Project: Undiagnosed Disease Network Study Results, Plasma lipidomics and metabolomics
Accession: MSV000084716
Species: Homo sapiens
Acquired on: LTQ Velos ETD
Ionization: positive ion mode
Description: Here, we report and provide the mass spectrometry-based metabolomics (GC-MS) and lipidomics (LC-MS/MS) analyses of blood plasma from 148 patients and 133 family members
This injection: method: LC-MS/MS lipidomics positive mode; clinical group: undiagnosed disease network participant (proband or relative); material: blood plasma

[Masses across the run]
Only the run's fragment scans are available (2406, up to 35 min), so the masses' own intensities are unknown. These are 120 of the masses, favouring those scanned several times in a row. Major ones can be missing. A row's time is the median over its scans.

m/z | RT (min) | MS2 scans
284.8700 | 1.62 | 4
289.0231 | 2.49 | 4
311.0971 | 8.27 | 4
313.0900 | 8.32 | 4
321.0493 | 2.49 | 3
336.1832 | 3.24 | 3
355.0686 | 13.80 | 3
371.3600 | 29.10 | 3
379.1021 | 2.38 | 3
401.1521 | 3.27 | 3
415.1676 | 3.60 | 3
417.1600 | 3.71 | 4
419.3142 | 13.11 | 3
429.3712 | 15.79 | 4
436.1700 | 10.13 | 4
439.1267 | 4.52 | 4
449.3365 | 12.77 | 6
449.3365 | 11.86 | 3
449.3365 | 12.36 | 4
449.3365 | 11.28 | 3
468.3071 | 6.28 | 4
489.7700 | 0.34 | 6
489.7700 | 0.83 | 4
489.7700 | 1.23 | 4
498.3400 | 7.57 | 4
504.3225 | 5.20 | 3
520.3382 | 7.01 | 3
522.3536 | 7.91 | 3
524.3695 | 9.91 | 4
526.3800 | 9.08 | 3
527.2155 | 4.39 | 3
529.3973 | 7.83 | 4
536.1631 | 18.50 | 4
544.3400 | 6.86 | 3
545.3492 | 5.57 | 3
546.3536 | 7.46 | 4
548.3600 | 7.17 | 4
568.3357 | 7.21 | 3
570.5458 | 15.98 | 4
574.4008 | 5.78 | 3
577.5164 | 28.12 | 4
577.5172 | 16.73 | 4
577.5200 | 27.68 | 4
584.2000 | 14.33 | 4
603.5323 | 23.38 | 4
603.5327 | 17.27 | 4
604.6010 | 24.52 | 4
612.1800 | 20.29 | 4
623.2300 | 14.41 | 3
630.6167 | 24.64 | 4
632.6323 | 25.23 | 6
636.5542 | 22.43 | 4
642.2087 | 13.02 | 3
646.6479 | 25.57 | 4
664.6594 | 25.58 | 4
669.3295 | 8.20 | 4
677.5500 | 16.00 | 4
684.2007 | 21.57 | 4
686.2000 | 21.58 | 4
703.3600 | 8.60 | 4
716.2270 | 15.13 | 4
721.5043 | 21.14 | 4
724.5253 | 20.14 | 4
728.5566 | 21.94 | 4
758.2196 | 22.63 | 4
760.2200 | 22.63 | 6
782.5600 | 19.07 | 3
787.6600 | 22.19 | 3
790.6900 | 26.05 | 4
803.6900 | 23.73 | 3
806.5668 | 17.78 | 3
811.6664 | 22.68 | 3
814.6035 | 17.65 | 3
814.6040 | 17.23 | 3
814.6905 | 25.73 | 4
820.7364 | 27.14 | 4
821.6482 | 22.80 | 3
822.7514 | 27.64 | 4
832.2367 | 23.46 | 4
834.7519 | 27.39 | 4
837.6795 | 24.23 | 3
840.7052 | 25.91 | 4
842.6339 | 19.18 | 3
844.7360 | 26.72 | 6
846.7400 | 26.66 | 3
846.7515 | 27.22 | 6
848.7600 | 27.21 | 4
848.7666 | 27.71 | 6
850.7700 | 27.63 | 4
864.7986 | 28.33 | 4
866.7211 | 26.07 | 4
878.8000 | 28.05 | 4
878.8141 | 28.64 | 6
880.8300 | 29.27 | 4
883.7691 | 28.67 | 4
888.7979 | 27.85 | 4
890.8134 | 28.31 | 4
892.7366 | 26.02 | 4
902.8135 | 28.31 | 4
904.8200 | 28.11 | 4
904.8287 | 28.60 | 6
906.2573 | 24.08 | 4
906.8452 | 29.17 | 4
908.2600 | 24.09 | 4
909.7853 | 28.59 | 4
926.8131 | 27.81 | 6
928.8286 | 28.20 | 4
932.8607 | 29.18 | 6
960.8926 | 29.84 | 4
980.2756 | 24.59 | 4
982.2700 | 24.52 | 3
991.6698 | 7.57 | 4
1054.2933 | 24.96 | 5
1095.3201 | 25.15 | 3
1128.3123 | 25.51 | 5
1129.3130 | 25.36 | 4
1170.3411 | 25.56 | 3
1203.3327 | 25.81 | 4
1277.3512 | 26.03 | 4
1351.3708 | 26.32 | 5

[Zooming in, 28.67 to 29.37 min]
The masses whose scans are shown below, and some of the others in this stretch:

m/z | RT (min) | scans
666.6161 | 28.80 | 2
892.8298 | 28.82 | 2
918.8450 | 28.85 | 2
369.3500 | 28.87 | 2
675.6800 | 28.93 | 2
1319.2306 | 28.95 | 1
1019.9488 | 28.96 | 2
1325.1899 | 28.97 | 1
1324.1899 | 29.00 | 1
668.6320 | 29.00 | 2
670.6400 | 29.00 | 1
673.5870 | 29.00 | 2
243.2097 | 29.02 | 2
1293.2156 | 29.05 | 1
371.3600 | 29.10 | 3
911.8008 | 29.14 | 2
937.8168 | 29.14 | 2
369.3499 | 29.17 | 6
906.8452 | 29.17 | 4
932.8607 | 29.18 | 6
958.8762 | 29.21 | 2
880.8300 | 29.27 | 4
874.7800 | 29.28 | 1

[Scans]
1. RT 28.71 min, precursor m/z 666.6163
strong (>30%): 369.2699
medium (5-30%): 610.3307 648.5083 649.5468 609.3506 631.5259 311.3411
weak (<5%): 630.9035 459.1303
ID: Tentative composition C45H80NO2+. This scan alone may not settle the call.

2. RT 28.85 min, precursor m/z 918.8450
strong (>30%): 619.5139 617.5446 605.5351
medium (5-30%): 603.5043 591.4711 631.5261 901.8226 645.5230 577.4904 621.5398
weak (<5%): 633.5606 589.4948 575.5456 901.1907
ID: Composition C58H112NO6+; not identified further. Estimated probability 0.98. Class: Glycerolipids. This scan alone may not settle the call.
Peak formulas, by exact mass: m/z 901.8226 C58H109O6+; m/z 619.5139 C38H69NO5+•; m/z 605.5351 C38H71NO4+•

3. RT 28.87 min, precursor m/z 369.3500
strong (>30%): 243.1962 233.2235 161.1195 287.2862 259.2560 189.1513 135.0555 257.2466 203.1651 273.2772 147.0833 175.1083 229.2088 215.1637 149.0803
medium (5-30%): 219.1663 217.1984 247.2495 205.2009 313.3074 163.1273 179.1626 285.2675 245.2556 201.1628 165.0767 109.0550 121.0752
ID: Composition C27H45+; not identified further. This scan alone may not settle the call. Much of the strong signal is not assigned to this ion.

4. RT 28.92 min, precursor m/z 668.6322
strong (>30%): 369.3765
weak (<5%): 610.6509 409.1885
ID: Composition C45H82NO2+; not identified further. This scan alone may not settle the call. Much of the strong signal is not assigned to this ion.

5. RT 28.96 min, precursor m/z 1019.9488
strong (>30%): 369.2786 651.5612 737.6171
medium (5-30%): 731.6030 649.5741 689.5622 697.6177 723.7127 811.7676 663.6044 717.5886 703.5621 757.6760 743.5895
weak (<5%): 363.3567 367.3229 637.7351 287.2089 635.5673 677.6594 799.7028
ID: Tentative composition C72H123O2+. This scan alone may not settle the call.

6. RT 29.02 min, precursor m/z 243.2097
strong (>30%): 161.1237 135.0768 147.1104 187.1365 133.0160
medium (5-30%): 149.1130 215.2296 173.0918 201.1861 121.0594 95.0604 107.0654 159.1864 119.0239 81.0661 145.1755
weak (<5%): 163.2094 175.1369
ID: Composition C18H27+; not identified further. This scan alone may not settle the call. Much of the strong signal is not assigned to this ion.

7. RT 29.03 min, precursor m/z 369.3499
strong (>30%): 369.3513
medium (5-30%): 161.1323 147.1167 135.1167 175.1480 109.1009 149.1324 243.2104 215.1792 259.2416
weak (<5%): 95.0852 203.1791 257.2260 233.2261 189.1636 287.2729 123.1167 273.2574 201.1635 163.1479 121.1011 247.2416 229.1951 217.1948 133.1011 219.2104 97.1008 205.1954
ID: Composition C27H45+; not identified further. Estimated probability 1.00. Class: Steroids and steroid derivatives.
Peak formulas, by exact mass: m/z 369.3513 C27H45+ (precursor); m/z 287.2729 C21H35+; m/z 273.2574 C20H33+; m/z 259.2416 C19H31+; m/z 257.2260 C19H29+; m/z 247.2416 C18H31+; m/z 243.2104 C18H27+; m/z 233.2261 C17H29+; m/z 229.1951 C17H25+; m/z 219.2104 C16H27+; m/z 217.1948 C16H25+; m/z 215.1792 C16H23+; m/z 205.1954 C15H25+; m/z 203.1791 C15H23+; m/z 201.1635 C15H21+; m/z 189.1636 C14H21+; m/z 175.1480 C13H19+; m/z 163.1479 C12H19+; m/z 161.1323 C12H17+; m/z 149.1324 C11H17+; m/z 147.1167 C11H15+; m/z 135.1167 C10H15+; m/z 133.1011 C10H13+; m/z 123.1167 C9H15+; m/z 121.1011 C9H13+; m/z 109.1009 C8H13+; m/z 97.1008 C7H13+; m/z 95.0852 C7H11+

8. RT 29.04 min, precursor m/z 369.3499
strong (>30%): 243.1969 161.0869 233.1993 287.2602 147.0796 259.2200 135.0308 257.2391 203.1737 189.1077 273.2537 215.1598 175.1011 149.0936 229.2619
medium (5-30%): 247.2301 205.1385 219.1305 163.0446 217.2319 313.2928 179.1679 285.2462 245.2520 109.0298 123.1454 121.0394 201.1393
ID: Composition C27H45+; not identified further. This scan alone may not settle the call. Much of the strong signal is not assigned to this ion.

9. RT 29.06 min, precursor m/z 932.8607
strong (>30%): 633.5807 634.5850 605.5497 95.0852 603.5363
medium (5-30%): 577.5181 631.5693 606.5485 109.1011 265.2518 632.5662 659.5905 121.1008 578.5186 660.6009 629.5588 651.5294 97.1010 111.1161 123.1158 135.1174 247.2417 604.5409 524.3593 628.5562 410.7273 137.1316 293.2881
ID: Lipid: TG 56:2 (C59H110O6, [M+NH4]+).
Peak formulas, by exact mass: m/z 633.5807 C41H77O4+; m/z 605.5497 C39H73O4+; m/z 603.5363 C39H71O4+; m/z 577.5181 C37H69O4+; m/z 265.2518 C18H33O+; m/z 247.2417 C18H31+; m/z 137.1316 C10H17+; m/z 135.1174 C10H15+; m/z 123.1158 C9H15+; m/z 121.1008 C9H13+; m/z 111.1161 C8H15+; m/z 109.1011 C8H13+; m/z 97.1010 C7H13+; m/z 95.0852 C7H11+

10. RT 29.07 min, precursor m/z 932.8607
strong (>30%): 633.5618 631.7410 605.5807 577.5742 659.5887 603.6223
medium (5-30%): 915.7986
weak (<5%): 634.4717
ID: Composition C59H114NO6+; not identified further.

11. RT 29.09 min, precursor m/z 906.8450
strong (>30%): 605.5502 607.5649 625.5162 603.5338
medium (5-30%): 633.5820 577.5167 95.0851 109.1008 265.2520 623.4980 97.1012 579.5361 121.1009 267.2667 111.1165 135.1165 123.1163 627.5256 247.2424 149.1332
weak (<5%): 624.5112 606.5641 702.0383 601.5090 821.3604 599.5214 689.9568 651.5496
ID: triacylglycerol; TG 54:1; C57H108O6; [M+NH4]+. Only the total of carbons and double bonds is known.
Peak formulas, by exact mass: m/z 633.5820 C41H77O4+; m/z 607.5649 C39H75O4+; m/z 605.5502 C39H73O4+; m/z 579.5361 C37H71O4+; m/z 577.5167 C37H69O4+; m/z 267.2667 C18H35O+; m/z 265.2520 C18H33O+; m/z 247.2424 C18H31+; m/z 149.1332 C11H17+; m/z 135.1165 C10H15+; m/z 123.1163 C9H15+; m/z 121.1009 C9H13+; m/z 111.1165 C8H15+; m/z 109.1008 C8H13+; m/z 97.1012 C7H13+; m/z 95.0851 C7H11+

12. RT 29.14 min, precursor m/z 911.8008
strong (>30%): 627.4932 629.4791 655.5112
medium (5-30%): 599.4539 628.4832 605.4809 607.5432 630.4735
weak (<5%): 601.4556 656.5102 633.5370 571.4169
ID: Elutes with scan 11, and together they fit one molecule, C57H108O6, as [M+NH4]+ there and [M+Na]+ here. The ion is then C57H108NaO6+.

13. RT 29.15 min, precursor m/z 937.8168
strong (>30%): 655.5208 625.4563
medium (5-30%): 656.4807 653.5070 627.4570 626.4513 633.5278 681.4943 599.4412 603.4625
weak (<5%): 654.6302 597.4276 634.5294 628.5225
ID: Comes out with scan 9, and the two masses fit one molecule, C59H110O6, as [M+NH4]+ there and [M+Na]+ here. That would make the ion C59H110NaO6+.

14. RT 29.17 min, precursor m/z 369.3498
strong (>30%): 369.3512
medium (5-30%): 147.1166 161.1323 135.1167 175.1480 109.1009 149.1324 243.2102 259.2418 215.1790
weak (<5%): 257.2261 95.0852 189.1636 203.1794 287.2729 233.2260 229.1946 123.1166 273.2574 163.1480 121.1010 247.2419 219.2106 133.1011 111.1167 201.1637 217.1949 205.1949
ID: Composition C27H45+; not identified further. Estimated probability 1.00. Class: Steroids and steroid derivatives.
Peak formulas, by exact mass: m/z 369.3512 C27H45+ (precursor); m/z 287.2729 C21H35+; m/z 273.2574 C20H33+; m/z 259.2418 C19H31+; m/z 257.2261 C19H29+; m/z 247.2419 C18H31+; m/z 243.2102 C18H27+; m/z 233.2260 C17H29+; m/z 229.1946 C17H25+; m/z 219.2106 C16H27+; m/z 217.1949 C16H25+; m/z 215.1790 C16H23+; m/z 205.1949 C15H25+; m/z 203.1794 C15H23+; m/z 201.1637 C15H21+; m/z 189.1636 C14H21+; m/z 175.1480 C13H19+; m/z 163.1480 C12H19+; m/z 161.1323 C12H17+; m/z 149.1324 C11H17+; m/z 147.1166 C11H15+; m/z 135.1167 C10H15+; m/z 133.1011 C10H13+; m/z 123.1166 C9H15+; m/z 121.1010 C9H13+; m/z 111.1167 C8H15+; m/z 109.1009 C8H13+; m/z 95.0852 C7H11+

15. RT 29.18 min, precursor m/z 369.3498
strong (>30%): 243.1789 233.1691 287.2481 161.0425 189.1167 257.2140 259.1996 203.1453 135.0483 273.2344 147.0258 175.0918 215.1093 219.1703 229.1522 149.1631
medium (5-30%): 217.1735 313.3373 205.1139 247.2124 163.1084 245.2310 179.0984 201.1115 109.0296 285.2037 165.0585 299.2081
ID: Composition C27H45+; not identified further. This scan alone may not settle the call. Much of the strong signal is not assigned to this ion.

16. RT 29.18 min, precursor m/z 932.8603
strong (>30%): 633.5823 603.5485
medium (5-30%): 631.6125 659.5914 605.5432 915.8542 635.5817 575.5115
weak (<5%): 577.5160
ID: Lipid: TG 56:2 (C59H110O6, [M+NH4]+).
Peak formulas, by exact mass: m/z 633.5823 C41H77O4+; m/z 577.5160 C37H69O4+

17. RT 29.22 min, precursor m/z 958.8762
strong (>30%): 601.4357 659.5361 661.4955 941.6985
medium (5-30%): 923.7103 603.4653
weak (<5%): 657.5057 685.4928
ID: Tentative composition C61H116NO6+. Much of the strong signal is not assigned to this ion.

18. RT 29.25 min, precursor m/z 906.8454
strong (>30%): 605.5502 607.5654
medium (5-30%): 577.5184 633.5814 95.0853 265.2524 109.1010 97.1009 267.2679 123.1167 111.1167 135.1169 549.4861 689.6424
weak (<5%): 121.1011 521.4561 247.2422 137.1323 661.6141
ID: [M+NH4]+ of TG 54:1, C57H108O6 (rule-based lipid annotation).
Peak formulas, by exact mass: m/z 689.6424 C45H85O4+; m/z 633.5814 C41H77O4+; m/z 607.5654 C39H75O4+; m/z 605.5502 C39H73O4+; m/z 577.5184 C37H69O4+; m/z 549.4861 C35H65O4+; m/z 521.4561 C33H61O4+; m/z 267.2679 C18H35O+; m/z 265.2524 C18H33O+; m/z 247.2422 C18H31+; m/z 137.1323 C10H17+; m/z 135.1169 C10H15+; m/z 123.1167 C9H15+; m/z 121.1011 C9H13+; m/z 111.1167 C8H15+; m/z 109.1010 C8H13+; m/z 97.1009 C7H13+; m/z 95.0853 C7H11+

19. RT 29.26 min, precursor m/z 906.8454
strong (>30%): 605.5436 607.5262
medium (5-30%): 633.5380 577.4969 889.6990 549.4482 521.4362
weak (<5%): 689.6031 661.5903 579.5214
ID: Tentative composition C57H112NO6+.

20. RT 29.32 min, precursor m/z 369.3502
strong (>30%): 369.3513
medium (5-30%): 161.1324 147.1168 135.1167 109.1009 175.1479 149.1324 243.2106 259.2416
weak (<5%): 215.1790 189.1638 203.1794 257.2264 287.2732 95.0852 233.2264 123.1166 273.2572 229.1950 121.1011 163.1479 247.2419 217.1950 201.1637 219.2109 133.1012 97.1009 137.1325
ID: Composition C27H45+; not identified further. Estimated probability 1.00. Class: Steroids and steroid derivatives.
Peak formulas, by exact mass: m/z 369.3513 C27H45+ (precursor); m/z 287.2732 C21H35+; m/z 273.2572 C20H33+; m/z 259.2416 C19H31+; m/z 257.2264 C19H29+; m/z 247.2419 C18H31+; m/z 243.2106 C18H27+; m/z 233.2264 C17H29+; m/z 229.1950 C17H25+; m/z 219.2109 C16H27+; m/z 217.1950 C16H25+; m/z 215.1790 C16H23+; m/z 203.1794 C15H23+; m/z 201.1637 C15H21+; m/z 189.1638 C14H21+; m/z 175.1479 C13H19+; m/z 163.1479 C12H19+; m/z 161.1324 C12H17+; m/z 149.1324 C11H17+; m/z 147.1168 C11H15+; m/z 137.1325 C10H17+; m/z 135.1167 C10H15+; m/z 133.1012 C10H13+; m/z 123.1166 C9H15+; m/z 121.1011 C9H13+; m/z 109.1009 C8H13+; m/z 97.1009 C7H13+; m/z 95.0852 C7H11+

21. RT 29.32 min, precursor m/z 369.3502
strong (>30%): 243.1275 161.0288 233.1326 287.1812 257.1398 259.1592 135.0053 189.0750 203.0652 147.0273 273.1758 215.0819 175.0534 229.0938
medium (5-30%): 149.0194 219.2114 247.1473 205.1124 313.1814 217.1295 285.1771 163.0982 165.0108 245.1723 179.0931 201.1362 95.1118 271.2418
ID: Composition C27H45+; not identified further. This scan alone may not settle the call. Much of the strong signal is not assigned to this ion.

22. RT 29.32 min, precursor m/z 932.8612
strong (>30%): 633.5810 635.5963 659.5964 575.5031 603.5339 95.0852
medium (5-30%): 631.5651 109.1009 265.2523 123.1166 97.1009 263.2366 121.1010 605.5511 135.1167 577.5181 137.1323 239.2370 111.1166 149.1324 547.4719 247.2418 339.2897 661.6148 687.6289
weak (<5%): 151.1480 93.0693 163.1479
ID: [M+NH4]+ of TG 56:2, C59H110O6 (rule-based lipid annotation).
Peak formulas, by exact mass: m/z 687.6289 C45H83O4+; m/z 661.6148 C43H81O4+; m/z 659.5964 C43H79O4+; m/z 635.5963 C41H79O4+; m/z 633.5810 C41H77O4+; m/z 631.5651 C41H75O4+; m/z 605.5511 C39H73O4+; m/z 603.5339 C39H71O4+; m/z 577.5181 C37H69O4+; m/z 575.5031 C37H67O4+; m/z 547.4719 C35H63O4+; m/z 339.2897 C21H39O3+; m/z 265.2523 C18H33O+; m/z 263.2366 C18H31O+; m/z 247.2418 C18H31+; m/z 239.2370 C16H31O+; m/z 163.1479 C12H19+; m/z 151.1480 C11H19+; m/z 149.1324 C11H17+; m/z 137.1323 C10H17+; m/z 135.1167 C10H15+; m/z 123.1166 C9H15+; m/z 121.1010 C9H13+; m/z 111.1166 C8H15+; m/z 109.1009 C8H13+; m/z 97.1009 C7H13+; m/z 95.0852 C7H11+; m/z 93.0693 C7H9+

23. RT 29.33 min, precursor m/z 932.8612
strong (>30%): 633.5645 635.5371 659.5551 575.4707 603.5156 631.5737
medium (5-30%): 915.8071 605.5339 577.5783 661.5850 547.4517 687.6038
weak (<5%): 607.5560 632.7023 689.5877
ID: Tentative composition C59H114NO6+. Much of the strong signal is not assigned to this ion.

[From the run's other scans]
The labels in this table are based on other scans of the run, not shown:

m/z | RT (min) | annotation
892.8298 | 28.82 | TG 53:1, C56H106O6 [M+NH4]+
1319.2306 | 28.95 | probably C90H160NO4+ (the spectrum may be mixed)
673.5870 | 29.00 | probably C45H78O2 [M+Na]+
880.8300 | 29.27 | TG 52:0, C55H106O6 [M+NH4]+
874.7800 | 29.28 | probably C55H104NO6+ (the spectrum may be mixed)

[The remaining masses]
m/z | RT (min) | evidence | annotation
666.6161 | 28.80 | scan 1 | tentatively C45H80NO2+
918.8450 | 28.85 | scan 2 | probably C58H112NO6+
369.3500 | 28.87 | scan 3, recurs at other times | probably C27H45+ (the spectrum may be mixed) (perhaps background, or a peak's tail)
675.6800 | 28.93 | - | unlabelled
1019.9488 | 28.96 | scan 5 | tentatively C72H123O2+
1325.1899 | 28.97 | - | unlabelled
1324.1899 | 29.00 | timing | probably [2M+Na]+ of the molecule that gives 673.5870 (C45H78O2)
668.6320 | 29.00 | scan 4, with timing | probably [M+NH4]+ of the molecule that gives 673.5870 (C45H78O2)
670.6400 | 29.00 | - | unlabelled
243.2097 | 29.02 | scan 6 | probably C18H27+ (the spectrum may be mixed)
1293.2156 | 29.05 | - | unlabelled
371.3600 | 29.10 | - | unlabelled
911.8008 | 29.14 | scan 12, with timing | probably [M+Na]+ of the molecule that gives 906.8452 (TG 54:1)
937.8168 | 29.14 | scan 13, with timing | probably [M+Na]+ of the molecule that gives 932.8607 (TG 56:2)
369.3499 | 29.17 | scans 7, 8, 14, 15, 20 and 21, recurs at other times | C27H45+ (perhaps background, or a peak's tail)
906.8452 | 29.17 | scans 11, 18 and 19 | TG 54:1, C57H108O6 [M+NH4]+
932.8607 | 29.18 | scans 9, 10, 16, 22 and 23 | TG 56:2, C59H110O6 [M+NH4]+
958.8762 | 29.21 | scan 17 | tentatively C61H116NO6+ (the spectrum may be mixed)

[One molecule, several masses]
- At 29.00 min, 3 masses probably come from one molecule, C45H78O2: 673.5870 [M+Na]+, 668.6320 [M+NH4]+ and 1324.1899 [2M+Na]+.
- At 29.17 min, 2 masses probably come from one molecule, TG 54:1 (C57H108O6): 906.8452 [M+NH4]+ and 911.8008 [M+Na]+.
- At 29.18 min, 2 masses probably come from one molecule, TG 56:2 (C59H110O6): 932.8607 [M+NH4]+ and 937.8168 [M+Na]+.